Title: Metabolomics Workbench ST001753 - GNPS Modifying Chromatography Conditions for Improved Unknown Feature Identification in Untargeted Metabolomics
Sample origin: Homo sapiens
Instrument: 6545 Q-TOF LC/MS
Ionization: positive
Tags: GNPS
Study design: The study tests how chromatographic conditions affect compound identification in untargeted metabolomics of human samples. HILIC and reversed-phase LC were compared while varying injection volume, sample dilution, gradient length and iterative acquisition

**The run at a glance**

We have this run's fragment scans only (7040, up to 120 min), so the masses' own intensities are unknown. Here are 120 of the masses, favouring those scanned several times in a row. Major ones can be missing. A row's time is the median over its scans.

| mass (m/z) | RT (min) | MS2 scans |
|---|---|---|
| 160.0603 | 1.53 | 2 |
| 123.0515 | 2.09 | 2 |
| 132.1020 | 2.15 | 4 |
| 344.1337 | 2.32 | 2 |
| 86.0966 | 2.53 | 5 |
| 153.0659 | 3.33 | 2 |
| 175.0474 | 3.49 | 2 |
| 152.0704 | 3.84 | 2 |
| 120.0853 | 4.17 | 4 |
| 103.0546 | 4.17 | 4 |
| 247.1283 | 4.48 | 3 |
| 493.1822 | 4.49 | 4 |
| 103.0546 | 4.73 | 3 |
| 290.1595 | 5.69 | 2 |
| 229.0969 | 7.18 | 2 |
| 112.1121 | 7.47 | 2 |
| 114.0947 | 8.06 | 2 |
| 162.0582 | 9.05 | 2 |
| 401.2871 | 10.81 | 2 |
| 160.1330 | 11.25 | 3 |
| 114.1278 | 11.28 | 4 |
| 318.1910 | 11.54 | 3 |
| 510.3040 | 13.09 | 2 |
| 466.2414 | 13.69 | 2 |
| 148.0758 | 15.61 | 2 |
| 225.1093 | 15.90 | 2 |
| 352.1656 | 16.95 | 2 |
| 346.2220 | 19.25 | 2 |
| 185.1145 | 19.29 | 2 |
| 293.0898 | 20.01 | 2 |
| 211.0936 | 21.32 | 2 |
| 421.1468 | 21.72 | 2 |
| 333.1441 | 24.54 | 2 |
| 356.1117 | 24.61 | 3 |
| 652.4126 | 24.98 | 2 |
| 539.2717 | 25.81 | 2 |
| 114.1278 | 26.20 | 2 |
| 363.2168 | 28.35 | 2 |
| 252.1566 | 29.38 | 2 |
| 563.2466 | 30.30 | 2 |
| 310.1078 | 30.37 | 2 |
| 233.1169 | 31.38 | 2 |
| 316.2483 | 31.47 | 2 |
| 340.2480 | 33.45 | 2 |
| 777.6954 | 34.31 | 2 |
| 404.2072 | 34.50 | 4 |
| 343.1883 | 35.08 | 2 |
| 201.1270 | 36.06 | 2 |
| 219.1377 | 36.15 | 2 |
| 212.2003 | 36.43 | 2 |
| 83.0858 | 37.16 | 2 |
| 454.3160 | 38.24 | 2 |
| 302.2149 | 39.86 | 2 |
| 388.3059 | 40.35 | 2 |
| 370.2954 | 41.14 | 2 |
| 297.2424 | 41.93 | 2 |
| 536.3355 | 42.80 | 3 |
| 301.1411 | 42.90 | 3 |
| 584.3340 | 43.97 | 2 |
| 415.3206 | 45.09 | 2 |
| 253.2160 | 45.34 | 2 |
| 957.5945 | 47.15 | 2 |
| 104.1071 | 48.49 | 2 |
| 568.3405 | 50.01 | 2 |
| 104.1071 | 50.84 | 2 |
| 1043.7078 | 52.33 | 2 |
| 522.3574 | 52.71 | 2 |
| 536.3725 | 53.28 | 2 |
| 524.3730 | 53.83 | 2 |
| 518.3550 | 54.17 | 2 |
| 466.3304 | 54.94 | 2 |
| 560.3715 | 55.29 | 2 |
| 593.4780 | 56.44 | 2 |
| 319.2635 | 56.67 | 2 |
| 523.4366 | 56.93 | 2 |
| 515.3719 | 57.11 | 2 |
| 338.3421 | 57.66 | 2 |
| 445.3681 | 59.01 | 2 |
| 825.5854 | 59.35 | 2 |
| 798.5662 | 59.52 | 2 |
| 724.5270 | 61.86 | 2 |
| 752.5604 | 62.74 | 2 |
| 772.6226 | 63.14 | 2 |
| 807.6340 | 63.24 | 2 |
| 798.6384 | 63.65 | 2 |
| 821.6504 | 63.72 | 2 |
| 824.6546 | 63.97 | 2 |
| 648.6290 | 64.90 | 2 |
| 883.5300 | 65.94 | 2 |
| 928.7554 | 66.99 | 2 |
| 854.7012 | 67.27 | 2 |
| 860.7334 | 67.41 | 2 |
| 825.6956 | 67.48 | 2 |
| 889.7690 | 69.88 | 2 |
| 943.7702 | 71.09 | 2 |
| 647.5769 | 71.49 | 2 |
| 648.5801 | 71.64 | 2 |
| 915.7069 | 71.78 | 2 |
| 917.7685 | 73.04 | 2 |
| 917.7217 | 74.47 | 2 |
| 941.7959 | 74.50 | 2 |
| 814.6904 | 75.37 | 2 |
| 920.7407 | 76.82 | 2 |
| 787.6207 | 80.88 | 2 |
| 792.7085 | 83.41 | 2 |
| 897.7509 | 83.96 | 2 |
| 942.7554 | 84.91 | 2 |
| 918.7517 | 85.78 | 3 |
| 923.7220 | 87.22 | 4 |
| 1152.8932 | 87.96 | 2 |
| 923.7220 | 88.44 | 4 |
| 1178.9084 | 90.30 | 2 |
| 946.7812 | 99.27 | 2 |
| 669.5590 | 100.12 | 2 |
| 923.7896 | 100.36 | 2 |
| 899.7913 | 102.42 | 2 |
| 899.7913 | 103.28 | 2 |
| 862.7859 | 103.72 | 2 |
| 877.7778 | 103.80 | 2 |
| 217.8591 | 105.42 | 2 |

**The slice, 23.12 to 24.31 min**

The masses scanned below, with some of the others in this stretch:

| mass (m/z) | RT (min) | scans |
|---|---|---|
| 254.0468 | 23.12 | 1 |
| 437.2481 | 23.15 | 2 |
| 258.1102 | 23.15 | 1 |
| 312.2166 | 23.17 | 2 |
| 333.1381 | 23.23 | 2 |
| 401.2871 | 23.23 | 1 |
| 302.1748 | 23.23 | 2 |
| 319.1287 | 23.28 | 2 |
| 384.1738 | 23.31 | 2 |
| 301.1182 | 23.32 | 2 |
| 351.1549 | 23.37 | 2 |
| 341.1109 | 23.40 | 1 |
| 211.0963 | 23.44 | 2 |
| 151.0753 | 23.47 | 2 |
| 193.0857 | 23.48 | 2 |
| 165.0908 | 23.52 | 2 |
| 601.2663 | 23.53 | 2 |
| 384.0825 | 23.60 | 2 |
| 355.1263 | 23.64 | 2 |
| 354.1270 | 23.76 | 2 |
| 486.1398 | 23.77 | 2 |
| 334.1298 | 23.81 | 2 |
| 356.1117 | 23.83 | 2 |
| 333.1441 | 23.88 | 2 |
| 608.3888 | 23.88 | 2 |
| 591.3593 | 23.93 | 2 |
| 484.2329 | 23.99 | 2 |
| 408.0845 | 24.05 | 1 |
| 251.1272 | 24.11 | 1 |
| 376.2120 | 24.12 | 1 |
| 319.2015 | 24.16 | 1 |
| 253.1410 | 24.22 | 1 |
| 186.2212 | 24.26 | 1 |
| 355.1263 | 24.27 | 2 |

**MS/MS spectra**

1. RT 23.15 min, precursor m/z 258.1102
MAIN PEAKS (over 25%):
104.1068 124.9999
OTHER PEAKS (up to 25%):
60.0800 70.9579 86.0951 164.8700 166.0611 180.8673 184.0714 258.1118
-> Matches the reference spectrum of Glycero-3-phosphocholine. Formula C8H20NO6P, ion [M+H]+, structure C[N+](C)(C)CCOP(=O)([O-])OCC(O)CO. Class: Lipids and lipid-like molecules > Glycerophospholipids.
Peak assignments:
60.0800 C3H10N+
104.1068 C5H14NO+
124.9999 C2H6O4P+
258.1118 precursor

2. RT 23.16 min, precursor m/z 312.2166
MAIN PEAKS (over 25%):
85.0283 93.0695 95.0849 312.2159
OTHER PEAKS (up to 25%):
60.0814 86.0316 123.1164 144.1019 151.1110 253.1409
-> Ion formula C17H30NO4+; adduct and structure open. Class: Fatty Acyls.
Peak assignments:
60.0814 C3H10N+
85.0283 C4H5O2+
93.0695 C7H9+
95.0849 C7H11+
123.1164 C9H15+
144.1019 C7H14NO2+
151.1110 C10H15O+
312.2159 precursor

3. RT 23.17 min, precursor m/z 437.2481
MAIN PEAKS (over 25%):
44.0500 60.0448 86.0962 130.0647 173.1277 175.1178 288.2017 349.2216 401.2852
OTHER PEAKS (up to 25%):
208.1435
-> Fragments with one fitting formula: 130.0647 C9H8N+, 86.0962 C5H12N+, 60.0448 C2H6NO+, 44.0500 C2H6N+. Often a marker: 130.0647 (indole methylene), 86.0962 (leucine or isoleucine immonium); isomers are possible.

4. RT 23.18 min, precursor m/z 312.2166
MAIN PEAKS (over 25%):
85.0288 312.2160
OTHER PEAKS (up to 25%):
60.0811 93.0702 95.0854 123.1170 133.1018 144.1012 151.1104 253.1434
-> Lipid: CAR 10:2 (C17H29NO4, [M+H]+).
Peak assignments:
60.0811 C3H10N+
85.0288 C4H5O2+
93.0702 C7H9+
95.0854 C7H11+
123.1170 C9H15+
133.1018 C10H13+
144.1012 C7H14NO2+
253.1434 C14H21O4+ (C3H9N lost)
312.2160 precursor

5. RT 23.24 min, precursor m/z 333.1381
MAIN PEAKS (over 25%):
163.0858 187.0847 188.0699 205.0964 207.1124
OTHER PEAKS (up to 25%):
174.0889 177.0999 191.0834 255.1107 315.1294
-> Unknown.

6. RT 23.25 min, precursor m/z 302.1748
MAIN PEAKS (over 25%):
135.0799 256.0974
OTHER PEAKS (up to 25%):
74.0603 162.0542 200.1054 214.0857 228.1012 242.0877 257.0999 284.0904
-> Ion formula C18H24NO3+; adduct and structure open. Much of the strong signal is not assigned to this ion.

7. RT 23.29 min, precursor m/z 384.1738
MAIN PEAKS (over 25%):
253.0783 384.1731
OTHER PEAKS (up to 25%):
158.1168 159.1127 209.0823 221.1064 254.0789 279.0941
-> C21H25N3O2S, seen as [M+H]+; assigned to Quetiapine, OCCOCCN1CCN(C2=Nc3ccccc3Sc3ccccc32)CC1. Class: Benzothiazepines.
Peak assignments:
158.1168 C8H16NO2+
221.1064 C15H13N2+
253.0783 C15H13N2S+
279.0941 C17H15N2S+
384.1731 precursor
Ranked candidates for C21H25N3O2S [M+H]+:
Quetiapine, OCCOCCN1CCN(C2=Nc3ccccc3Sc3ccccc32)CC1: 0.92
none of these: 0.08

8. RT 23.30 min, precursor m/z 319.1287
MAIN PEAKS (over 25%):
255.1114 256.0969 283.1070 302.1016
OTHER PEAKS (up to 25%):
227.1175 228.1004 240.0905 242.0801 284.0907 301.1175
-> Ion C16H19N2O5+, likely [M+H]+ of C16H18N2O5; structure open.
Peak assignments:
227.1175 C14H15N2O+ (C2H4O4 lost)
228.1004 C14H14NO2+ (C2H5NO3 lost)
242.0801 C14H12NO3+ (C2H7NO2 lost)
255.1114 C15H15N2O2+ (CH2O2 + H2O lost)
256.0969 C15H14NO3+ (CH5NO2 lost)
283.1070 C16H15N2O3+ (2 H2O lost)
284.0907 C16H14NO4+ (H2O + NH3 lost)
301.1175 C16H17N2O4+ (H2O lost)
302.1016 C16H16NO5+ (NH3 lost)
Ranked candidates for C16H18N2O5 [M+H]+:
C=CC1=C(C)C(=O)NC1=CC1(O)NC(=O)C(CCC(=O)O)=C1C: 0.16
C=CC1=C(C)C(=O)NC1(O)C=C1NC(=O)C(CCC(=O)O)=C1C: 0.15
C=CC1=C(C)C(O)(C=C2NC(=O)C(CCC(=O)O)=C2C)NC1=O: 0.12
C=CC1=C(C)C(=CC2(O)NC(=O)C(CCC(=O)O)=C2C)NC1=O: 0.12
none of these: 0.45

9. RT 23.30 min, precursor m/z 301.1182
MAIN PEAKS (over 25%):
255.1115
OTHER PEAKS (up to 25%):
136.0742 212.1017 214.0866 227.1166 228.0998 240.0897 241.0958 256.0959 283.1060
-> Elutes with scan 8, and the two masses fit one molecule, C16H18N2O5, as [M+H]+ there and [M+H-H2O]+ here. The ion is then C16H17N2O4+.
Peak assignments:
227.1166 C14H15N2O+ (C2H2O3 lost)
241.0958 C14H13N2O2+ (C2H4O2 lost)
255.1115 C15H15N2O2+ (CH2O2 lost)
256.0959 C15H14NO3+ (CH3NO lost)
283.1060 C16H15N2O3+ (H2O lost)

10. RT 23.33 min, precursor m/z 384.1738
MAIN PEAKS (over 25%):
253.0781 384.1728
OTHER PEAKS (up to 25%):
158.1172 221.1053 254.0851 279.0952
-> [M+H]+, C21H25N3O2S, c1cccc2c1Sc1ccccc1C(N1CCN(CCOCCO)CC1)=N2, Quetiapine [level 2] No standard was run, so an isomer is possible. Class: Organoheterocyclic compounds > Benzothiazepines.
Peak assignments:
158.1172 C8H16NO2+
253.0781 C15H13N2S+
279.0952 C17H15N2S+
384.1728 precursor

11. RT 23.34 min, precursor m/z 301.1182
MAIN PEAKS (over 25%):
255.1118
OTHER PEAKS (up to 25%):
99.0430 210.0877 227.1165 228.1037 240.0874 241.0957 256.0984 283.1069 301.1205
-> Comes out with scan 8, and together they fit one molecule, C16H18N2O5, as [M+H]+ there and [M+H-H2O]+ here. So this ion is probably C16H17N2O4+.
Peak assignments:
99.0430 C5H7O2+
227.1165 C14H15N2O+ (C2H2O3 lost)
241.0957 C14H13N2O2+ (C2H4O2 lost)
255.1118 C15H15N2O2+ (CH2O2 lost)
283.1069 C16H15N2O3+ (H2O lost)
301.1205 precursor

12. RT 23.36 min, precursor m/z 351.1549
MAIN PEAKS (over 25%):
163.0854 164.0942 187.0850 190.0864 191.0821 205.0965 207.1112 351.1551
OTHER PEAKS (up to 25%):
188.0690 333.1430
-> Mass differences fit H2O to 333.1430, C6H10O4 to 205.0965.

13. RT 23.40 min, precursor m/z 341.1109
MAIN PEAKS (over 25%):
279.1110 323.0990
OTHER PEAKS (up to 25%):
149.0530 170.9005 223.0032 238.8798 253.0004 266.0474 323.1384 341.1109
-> Mass differences fit H2O to 323.0990. Ranked ion formulas (unconfirmed): C19H15F2N2O2+ 0.47.

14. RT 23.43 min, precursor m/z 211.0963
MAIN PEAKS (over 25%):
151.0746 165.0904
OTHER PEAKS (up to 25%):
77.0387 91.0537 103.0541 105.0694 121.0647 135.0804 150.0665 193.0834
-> Ion C11H15O4+, likely [M+H]+ of C11H14O4; structure open. Class: Phenylpropanoic acids.
Peak assignments:
103.0541 C8H7+
105.0694 C8H9+
121.0647 C8H9O+ (C3H6O3 lost)
135.0804 C9H11O+ (C2H4O3 lost)
151.0746 C9H11O2+ (C2H4O2 lost)
165.0904 C10H13O2+ (CH2O2 lost)
Ranked candidates for C11H14O4 [M+H]+:
3-(3,5-dimethoxyphenyl)propanoic acid, COc1cc(CCC(=O)O)cc(OC)c1: 0.38
none of these: 0.62

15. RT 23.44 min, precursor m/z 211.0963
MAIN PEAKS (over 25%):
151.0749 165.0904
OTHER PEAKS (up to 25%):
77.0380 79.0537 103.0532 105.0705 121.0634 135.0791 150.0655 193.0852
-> Ion C11H15O4+, likely [M+H]+ of C11H14O4; structure open. Class: Phenylpropanoic acids.
Peak assignments:
77.0380 C6H5+
79.0537 C6H7+
105.0705 C8H9+
151.0749 C9H11O2+ (C2H4O2 lost)
165.0904 C10H13O2+ (CH2O2 lost)
193.0852 C11H13O3+ (H2O lost)
Ranked candidates for C11H14O4 [M+H]+:
3-(3,5-dimethoxyphenyl)propanoic acid, COc1cc(CCC(=O)O)cc(OC)c1: 0.38
none of these: 0.62

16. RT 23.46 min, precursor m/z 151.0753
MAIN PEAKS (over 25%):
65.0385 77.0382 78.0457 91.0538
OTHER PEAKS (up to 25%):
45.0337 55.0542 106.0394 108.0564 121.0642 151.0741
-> Ion formula C9H11O2+; adduct and structure open. May be an in-source fragment.
Peak assignments:
45.0337 C2H5O+
55.0542 C4H7+ (C5H4O2 lost)
65.0385 C5H5+ (C4H6O2 lost)
77.0382 C6H5+ (C3H6O2 lost)
78.0457 C6H6+•
91.0538 C7H7+ (C2H4O2 lost)
108.0564 C7H8O+•
121.0642 C8H9O+ (CH2O lost)
151.0741 precursor

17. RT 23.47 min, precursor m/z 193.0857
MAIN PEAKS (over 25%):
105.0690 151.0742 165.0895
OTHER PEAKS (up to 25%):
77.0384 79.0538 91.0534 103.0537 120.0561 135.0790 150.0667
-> Comes out with scan 14, and together they fit one molecule, C11H14O4, as [M+H]+ there and [M+H-H2O]+ here. The ion is then C11H13O3+.
Peak assignments:
77.0384 C6H5+
79.0538 C6H7+
91.0534 C7H7+
103.0537 C8H7+ (C3H6O3 lost)
105.0690 C8H9+ (C3H4O3 lost)
151.0742 C9H11O2+ (C2H2O lost)

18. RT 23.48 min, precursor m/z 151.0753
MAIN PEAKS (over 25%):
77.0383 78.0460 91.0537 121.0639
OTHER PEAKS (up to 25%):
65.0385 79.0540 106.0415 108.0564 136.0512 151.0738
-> Ion formula C9H11O2+; adduct and structure open. May be an in-source fragment.
Peak assignments:
65.0385 C5H5+ (C4H6O2 lost)
77.0383 C6H5+ (C3H6O2 lost)
78.0460 C6H6+•
79.0540 C6H7+ (C3H4O2 lost)
91.0537 C7H7+ (C2H4O2 lost)
108.0564 C7H8O+•
121.0639 C8H9O+ (CH2O lost)
151.0738 precursor

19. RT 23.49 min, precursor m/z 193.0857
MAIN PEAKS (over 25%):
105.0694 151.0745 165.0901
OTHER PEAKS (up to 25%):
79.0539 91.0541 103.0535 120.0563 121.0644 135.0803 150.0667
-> Comes out with scan 14, and together they fit one molecule, C11H14O4, as [M+H]+ there and [M+H-H2O]+ here. The ion is then C11H13O3+.
Peak assignments:
79.0539 C6H7+
91.0541 C7H7+
103.0535 C8H7+ (C3H6O3 lost)
105.0694 C8H9+ (C3H4O3 lost)
121.0644 C8H9O+ (C3H4O2 lost)
135.0803 C9H11O+ (C2H2O2 lost)
151.0745 C9H11O2+ (C2H2O lost)
165.0901 C10H13O2+ (CO lost)

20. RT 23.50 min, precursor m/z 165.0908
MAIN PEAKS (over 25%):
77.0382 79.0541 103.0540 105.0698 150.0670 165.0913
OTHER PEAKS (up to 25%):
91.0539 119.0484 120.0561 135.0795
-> Ion formula C10H13O2+; adduct and structure open. May be an in-source fragment.
Peak assignments:
77.0382 C6H5+ (C4H8O2 lost)
79.0541 C6H7+ (C4H6O2 lost)
91.0539 C7H7+ (C3H6O2 lost)
103.0540 C8H7+ (C2H6O2 lost)
105.0698 C8H9+ (C2H4O2 lost)
119.0484 C8H7O+ (C2H6O lost)
120.0561 C8H8O+•
135.0795 C9H11O+ (CH2O lost)
150.0670 C9H10O2+•
165.0913 precursor

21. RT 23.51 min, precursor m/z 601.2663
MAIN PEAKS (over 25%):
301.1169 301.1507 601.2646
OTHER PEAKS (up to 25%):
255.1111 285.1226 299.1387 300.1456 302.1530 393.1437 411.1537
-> Ion C33H37N4O7+, likely [M+H]+ of C33H36N4O7; structure open. Class: Tetrapyrroles and derivatives.
Peak assignments:
255.1111 C15H15N2O2+
285.1226 C16H17N2O3+
299.1387 C17H19N2O3+
300.1456 C17H20N2O3+•
301.1169 C16H17N2O4+
301.1507 C12H21N4O5+
393.1437 C22H21N2O5+
411.1537 C22H23N2O6+
601.2646 precursor

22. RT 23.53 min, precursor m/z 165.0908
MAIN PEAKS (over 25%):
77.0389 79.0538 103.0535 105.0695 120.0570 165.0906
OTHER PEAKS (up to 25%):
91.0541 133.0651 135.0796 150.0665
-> Ion formula C10H13O2+; adduct and structure open. May be an in-source fragment.
Peak assignments:
77.0389 C6H5+ (C4H8O2 lost)
79.0538 C6H7+ (C4H6O2 lost)
91.0541 C7H7+ (C3H6O2 lost)
103.0535 C8H7+ (C2H6O2 lost)
105.0695 C8H9+ (C2H4O2 lost)
120.0570 C8H8O+•
133.0651 C9H9O+ (CH4O lost)
135.0796 C9H11O+ (CH2O lost)
150.0665 C9H10O2+•
165.0906 precursor

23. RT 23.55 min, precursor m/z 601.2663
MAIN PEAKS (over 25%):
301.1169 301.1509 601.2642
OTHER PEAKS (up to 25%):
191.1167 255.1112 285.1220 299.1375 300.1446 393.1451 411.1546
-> Ion C33H37N4O7+, likely [M+H]+ of C33H36N4O7; structure open. Class: Tetrapyrroles and derivatives.
Peak assignments:
191.1167 C11H15N2O+
255.1112 C15H15N2O2+
285.1220 C16H17N2O3+
299.1375 C17H19N2O3+
300.1446 C14H22NO6+
301.1169 C16H17N2O4+
301.1509 C12H21N4O5+
393.1451 C22H21N2O5+
411.1546 C22H23N2O6+
601.2642 precursor

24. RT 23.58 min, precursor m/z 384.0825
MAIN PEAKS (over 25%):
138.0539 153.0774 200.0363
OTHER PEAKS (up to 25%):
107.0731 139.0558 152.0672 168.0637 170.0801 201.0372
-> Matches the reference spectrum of Pantoprazole. Formula C16H15F2N3O4S, ion [M+H]+, structure c1(OC(F)F)ccc2nc(S(=O)Cc3nccc(OC)c3OC)[nH]c2c1. Belongs to Organoheterocyclic compounds > Benzimidazoles.
Peak assignments:
138.0539 C7H8NO2+
152.0672 C3H10N3O4+
153.0774 C8H11NO2+•

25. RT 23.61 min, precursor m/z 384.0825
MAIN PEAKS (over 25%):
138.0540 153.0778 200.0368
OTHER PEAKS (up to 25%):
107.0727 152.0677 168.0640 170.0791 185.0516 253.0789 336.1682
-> [M+H]+, C16H15F2N3O4S, COc1ccnc(CS(=O)c2nc3ccc(OC(F)F)cc3[nH]2)c1OC, Pantoprazole [level 2] Regioisomers cannot be ruled out by MS2. (Benzimidazoles).
Peak assignments:
107.0727 C7H9N+•
138.0540 C7H8NO2+
153.0778 C8H11NO2+•
185.0516 C8H7F2N2O+
200.0368 C8H10NO3S+

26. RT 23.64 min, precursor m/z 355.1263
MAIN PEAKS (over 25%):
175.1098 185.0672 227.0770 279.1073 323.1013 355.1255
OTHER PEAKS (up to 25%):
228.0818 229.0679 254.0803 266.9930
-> Ion C17H20N2NaO5+, likely [M+Na]+ of C17H20N2O5; structure open. This ion alone may not settle the call.
Peak assignments:
175.1098 C10H16NaO+
185.0672 C9H10N2NaO+
254.0803 C15H12NO3+
355.1255 precursor

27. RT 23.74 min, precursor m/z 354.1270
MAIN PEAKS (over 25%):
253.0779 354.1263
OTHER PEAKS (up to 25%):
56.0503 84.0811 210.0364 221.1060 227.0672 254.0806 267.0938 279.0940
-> Ion C19H20N3O2S+, likely [M+H]+ of C19H19N3O2S; structure open. Class: Benzothiazepines.
Peak assignments:
84.0811 C5H10N+
210.0364 C13H8NS+
221.1060 C15H13N2+
253.0779 C15H13N2S+
279.0940 C17H15N2S+ (C2H5NO2 lost)
354.1263 precursor
Ranked candidates for C19H19N3O2S [M+H]+:
O=C(O)CN1CCN(C2=Nc3ccccc3Sc3ccccc32)CC1 (in silico): 0.20
none of these: 0.80

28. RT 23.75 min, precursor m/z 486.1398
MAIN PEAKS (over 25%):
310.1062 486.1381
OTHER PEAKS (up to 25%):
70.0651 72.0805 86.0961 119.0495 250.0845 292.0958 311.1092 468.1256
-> [M+H]+ of C24H23NO10; a weak lead is O=C(CCc1nc(-c2ccc(O)cc2)c(-c2ccccc2)o1)OC1OC(C(=O)O)C(O)C(O)C1O or something close to it.
Peak assignments:
70.0651 C4H8N+
119.0495 C8H7O+
292.0958 C18H14NO3+
310.1062 C18H16NO4+
468.1256 C24H22NO9+ (H2O lost)
486.1381 precursor
Ranked candidates for C24H23NO10 [M+H]+:
O=C(CCc1nc(-c2ccc(O)cc2)c(-c2ccccc2)o1)OC1OC(C(=O)O)C(O)C(O)C1O: 0.36
O=C(O)CCc1nc(-c2ccc(OC3OC(C(=O)O)C(O)C(O)C3O)cc2)c(-c2ccccc2)o1: 0.14
none of these: 0.50

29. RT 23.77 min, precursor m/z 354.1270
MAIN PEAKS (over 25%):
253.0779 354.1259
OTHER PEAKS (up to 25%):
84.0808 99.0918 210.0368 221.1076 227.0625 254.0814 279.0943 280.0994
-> Ion C19H20N3O2S+, likely [M+H]+ of C19H19N3O2S; structure open. Class: Benzothiazepines.
Peak assignments:
84.0808 C5H10N+
210.0368 C13H8NS+
221.1076 C15H13N2+
253.0779 C15H13N2S+
279.0943 C17H15N2S+ (C2H5NO2 lost)
354.1259 precursor
Ranked candidates for C19H19N3O2S [M+H]+:
O=C(O)CN1CCN(C2=Nc3ccccc3Sc3ccccc32)CC1 (in silico): 0.20
none of these: 0.80

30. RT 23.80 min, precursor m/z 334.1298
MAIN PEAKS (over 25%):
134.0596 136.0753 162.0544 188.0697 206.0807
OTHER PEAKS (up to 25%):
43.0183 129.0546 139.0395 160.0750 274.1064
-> Fragments with one fitting formula: 136.0753 C8H10NO+, 129.0546 C6H9O3+, 43.0183 C2H3O+. Often a marker: 136.0753 (tyrosine immonium); isomers are possible. Ranked ion formulas (unconfirmed): C17H20NO6+ 0.20.

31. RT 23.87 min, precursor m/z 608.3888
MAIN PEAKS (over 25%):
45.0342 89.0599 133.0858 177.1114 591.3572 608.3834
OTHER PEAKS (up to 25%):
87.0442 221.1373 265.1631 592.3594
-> [M+NH4]+ of C26H54O14: HO-PEG13-OH, OCCOCCOCCOCCOCCOCCOCCOCCOCCOCCOCCOCCOCCO, or an isomer much like it. Class: Organooxygen compounds.
Peak assignments:
45.0342 C2H5O+
87.0442 C4H7O2+
89.0599 C4H9O2+
133.0858 C6H13O3+
177.1114 C8H17O4+
221.1373 C10H21O5+
265.1631 C12H25O6+
591.3572 C26H55O14+ (NH3 lost)
608.3834 precursor
Ranked candidates for C26H54O14 [M+NH4]+:
HO-PEG13-OH, OCCOCCOCCOCCOCCOCCOCCOCCOCCOCCOCCOCCOCCO: 0.49
none of these: 0.51

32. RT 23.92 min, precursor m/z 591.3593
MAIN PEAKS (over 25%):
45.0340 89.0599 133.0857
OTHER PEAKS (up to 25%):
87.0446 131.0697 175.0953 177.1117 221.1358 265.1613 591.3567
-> Level 3: C26H54O14 | [M+H]+ | HO-PEG13-OH or isomer | O(CCOCCOCCO)CCOCCOCCOCCOCCOCCOCCOCCOCCOCCO.
Peak assignments:
87.0446 C4H7O2+
89.0599 C4H9O2+
131.0697 C6H11O3+
133.0857 C6H13O3+
175.0953 C8H15O4+
177.1117 C8H17O4+
591.3567 precursor

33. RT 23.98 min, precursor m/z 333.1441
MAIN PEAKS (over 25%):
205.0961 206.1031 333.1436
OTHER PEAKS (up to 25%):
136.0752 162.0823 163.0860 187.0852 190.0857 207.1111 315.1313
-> Probably not a sample metabolite as such: calcium adduct ion, CaC11H25N4O5+.

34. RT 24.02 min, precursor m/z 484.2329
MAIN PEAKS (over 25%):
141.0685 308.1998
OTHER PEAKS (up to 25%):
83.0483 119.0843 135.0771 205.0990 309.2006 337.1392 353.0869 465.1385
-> Ion formula probably C27H34NO7+.

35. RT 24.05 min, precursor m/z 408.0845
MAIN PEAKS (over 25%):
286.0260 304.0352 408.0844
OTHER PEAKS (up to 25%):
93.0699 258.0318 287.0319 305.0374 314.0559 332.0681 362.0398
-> [M+H]+ of C19H18ClNO7; best candidate, uncertain: CCOC(=O)c1c(COCC(=O)O)nc(C)c(C(=O)O)c1-c1ccccc1Cl. Class: Benzene and substituted derivatives.
Peak assignments:
258.0318 C14H9ClNO2+
286.0260 C15H9ClNO3+
304.0352 C15H11ClNO4+
332.0681 C17H15ClNO4+ (C2H4O3 lost)
408.0844 precursor
Ranked candidates for C19H18ClNO7 [M+H]+:
CCOC(=O)c1c(COCC(=O)O)nc(C)c(C(=O)O)c1-c1ccccc1Cl: 0.70
CCOC(=O)c1c(C)nc(CO)c(C(=O)OCC(=O)O)c1-c1ccccc1Cl (in silico): 0.03
none of these: 0.27

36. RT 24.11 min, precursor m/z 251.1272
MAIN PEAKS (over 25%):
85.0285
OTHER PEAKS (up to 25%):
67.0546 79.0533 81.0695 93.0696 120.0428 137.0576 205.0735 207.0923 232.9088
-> Ion formula C14H19O4+; adduct and structure open.
Peak assignments:
79.0533 C6H7+
81.0695 C6H9+
85.0285 C4H5O2+
93.0696 C7H9+

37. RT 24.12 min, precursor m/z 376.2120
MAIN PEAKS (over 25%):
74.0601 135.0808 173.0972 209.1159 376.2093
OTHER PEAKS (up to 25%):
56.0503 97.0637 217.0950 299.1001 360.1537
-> Ion formula C21H30NO5+; adduct and structure open. Class: Benzene and substituted derivatives.
Peak assignments:
56.0503 C3H6N+
74.0601 C3H8NO+
97.0637 C6H9O+
135.0808 C9H11O+
209.1159 C12H17O3+
376.2093 precursor
Ranked candidates:
Bisphenol A (2,3-dihydroxypropyl) glycidyl ether, CC(C)(c1ccc(OCC(O)CO)cc1)c1ccc(OCC2CO2)cc1 as [M+NH4]+: 0.24
CC(C)(c1ccc(OCC(O)CN)cc1)c1ccc(OCC(O)CO)cc1 as [M+H]+: 0.18
none of these: 0.58

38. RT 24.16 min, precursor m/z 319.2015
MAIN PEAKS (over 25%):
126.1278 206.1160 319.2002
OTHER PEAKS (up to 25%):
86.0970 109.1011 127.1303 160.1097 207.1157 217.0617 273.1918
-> Ion C18H27N2O3+, likely [M+H]+ of C18H26N2O3; structure open.

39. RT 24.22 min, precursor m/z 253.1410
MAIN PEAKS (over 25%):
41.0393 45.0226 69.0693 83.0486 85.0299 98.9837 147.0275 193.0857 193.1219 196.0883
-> Fragments with one fitting formula: 69.0693 C5H9+.

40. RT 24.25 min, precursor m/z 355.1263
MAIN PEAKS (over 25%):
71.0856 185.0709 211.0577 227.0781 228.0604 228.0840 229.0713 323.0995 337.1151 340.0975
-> Mass differences fit H2O to 337.1151, CH4O to 323.0995. Ranked ion formulas (unconfirmed): C17H18F3N2O3+ 0.62; C17H20N2NaO5+ 0.15. Top candidate: [M+H]+ of C17H17F3N2O3. Under C17H18F3N2O3+: peaks explained: 337.1151 C17H16F3N2O2+, 323.0995 C16H14F3N2O2+, 228.0840 C8H13F3NO3+, 228.0604 C14H8F2N+, 227.0781 C11H10F3N2+, 211.0577 C8H10F3O3+, 71.0856 C5H11+.

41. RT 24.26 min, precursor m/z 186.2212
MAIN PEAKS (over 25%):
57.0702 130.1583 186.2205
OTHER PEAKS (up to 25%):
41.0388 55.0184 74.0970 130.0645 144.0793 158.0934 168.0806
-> Ion formula C12H28N+; adduct and structure open. Class: Organonitrogen compounds.
Peak assignments:
41.0388 C3H5+
57.0702 C4H9+
74.0970 C4H12N+
130.1583 C8H20N+ (C4H8 lost)
186.2205 precursor

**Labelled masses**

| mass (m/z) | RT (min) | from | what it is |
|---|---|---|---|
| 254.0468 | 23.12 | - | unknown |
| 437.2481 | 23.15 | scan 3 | unknown |
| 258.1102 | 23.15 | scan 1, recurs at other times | putatively Glycero-3-phosphocholine, C8H20NO6P [M+H]+ (perhaps background, or a peak's tail) |
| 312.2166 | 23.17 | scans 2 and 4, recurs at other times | CAR 10:2, C17H29NO4 [M+H]+ (perhaps background, or a peak's tail) |
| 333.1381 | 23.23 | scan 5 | unknown |
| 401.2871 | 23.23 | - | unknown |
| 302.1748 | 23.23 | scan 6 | probably C18H24NO3+ (the spectrum may be mixed) |
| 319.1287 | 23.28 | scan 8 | probably C16H18N2O5 [M+H]+ |
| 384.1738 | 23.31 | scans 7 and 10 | Quetiapine, C21H25N3O2S [M+H]+ |
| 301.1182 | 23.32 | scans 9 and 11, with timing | probably [M+H-H2O]+ of the molecule that gives 319.1287 (C16H18N2O5) |
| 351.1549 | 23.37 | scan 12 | unknown |
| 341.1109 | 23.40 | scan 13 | unknown |
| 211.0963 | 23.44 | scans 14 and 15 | probably C11H14O4 [M+H]+ |
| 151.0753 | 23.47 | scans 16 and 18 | C9H11O2+ |
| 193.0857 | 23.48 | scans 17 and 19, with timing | probably [M+H-H2O]+ of the molecule that gives 211.0963 (C11H14O4) |
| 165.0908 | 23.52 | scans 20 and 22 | C10H13O2+ |
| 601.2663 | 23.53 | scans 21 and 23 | probably C33H36N4O7 [M+H]+ |
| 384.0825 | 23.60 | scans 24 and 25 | putatively Pantoprazole, C16H15F2N3O4S [M+H]+ |
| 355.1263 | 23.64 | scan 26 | probably C17H20N2O5 [M+Na]+ |
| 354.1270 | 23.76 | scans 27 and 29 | probably C19H19N3O2S [M+H]+ |
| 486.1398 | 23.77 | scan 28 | tentatively O=C(CCc1nc(-c2ccc(O)cc2)c(-c2ccccc2)o1)OC1OC(C(=O)O)C(O)C(O)C1O or an isomer, C24H23NO10 [M+H]+ |
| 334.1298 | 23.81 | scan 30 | unknown |
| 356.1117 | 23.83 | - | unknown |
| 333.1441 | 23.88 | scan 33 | probably a calcium adduct ion |
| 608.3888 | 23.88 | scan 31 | HO-PEG13-OH or an isomer, C26H54O14 [M+NH4]+, usually a lab contaminant |
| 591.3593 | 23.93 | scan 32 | tentatively HO-PEG13-OH or an isomer, C26H54O14 [M+H]+, usually a lab contaminant |
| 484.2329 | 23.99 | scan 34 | tentatively C27H34NO7+ |
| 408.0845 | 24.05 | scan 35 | tentatively CCOC(=O)c1c(COCC(=O)O)nc(C)c(C(=O)O)c1-c1ccccc1Cl, C19H18ClNO7 [M+H]+ |
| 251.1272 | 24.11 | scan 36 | C14H19O4+ |
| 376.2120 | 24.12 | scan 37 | C21H30NO5+ |
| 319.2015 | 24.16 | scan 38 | probably C18H26N2O3 [M+H]+ |
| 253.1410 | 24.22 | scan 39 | unknown |
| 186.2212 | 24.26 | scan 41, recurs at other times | C12H28N+ (perhaps background, or a peak's tail) |
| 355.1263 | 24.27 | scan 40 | unknown |

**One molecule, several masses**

- At 23.28 min, 2 masses probably come from one molecule, C16H18N2O5: 319.1287 [M+H]+ and 301.1182 [M+H-H2O]+.
- At 23.44 min, 2 masses probably come from one molecule, C11H14O4: 211.0963 [M+H]+ and 193.0857 [M+H-H2O]+.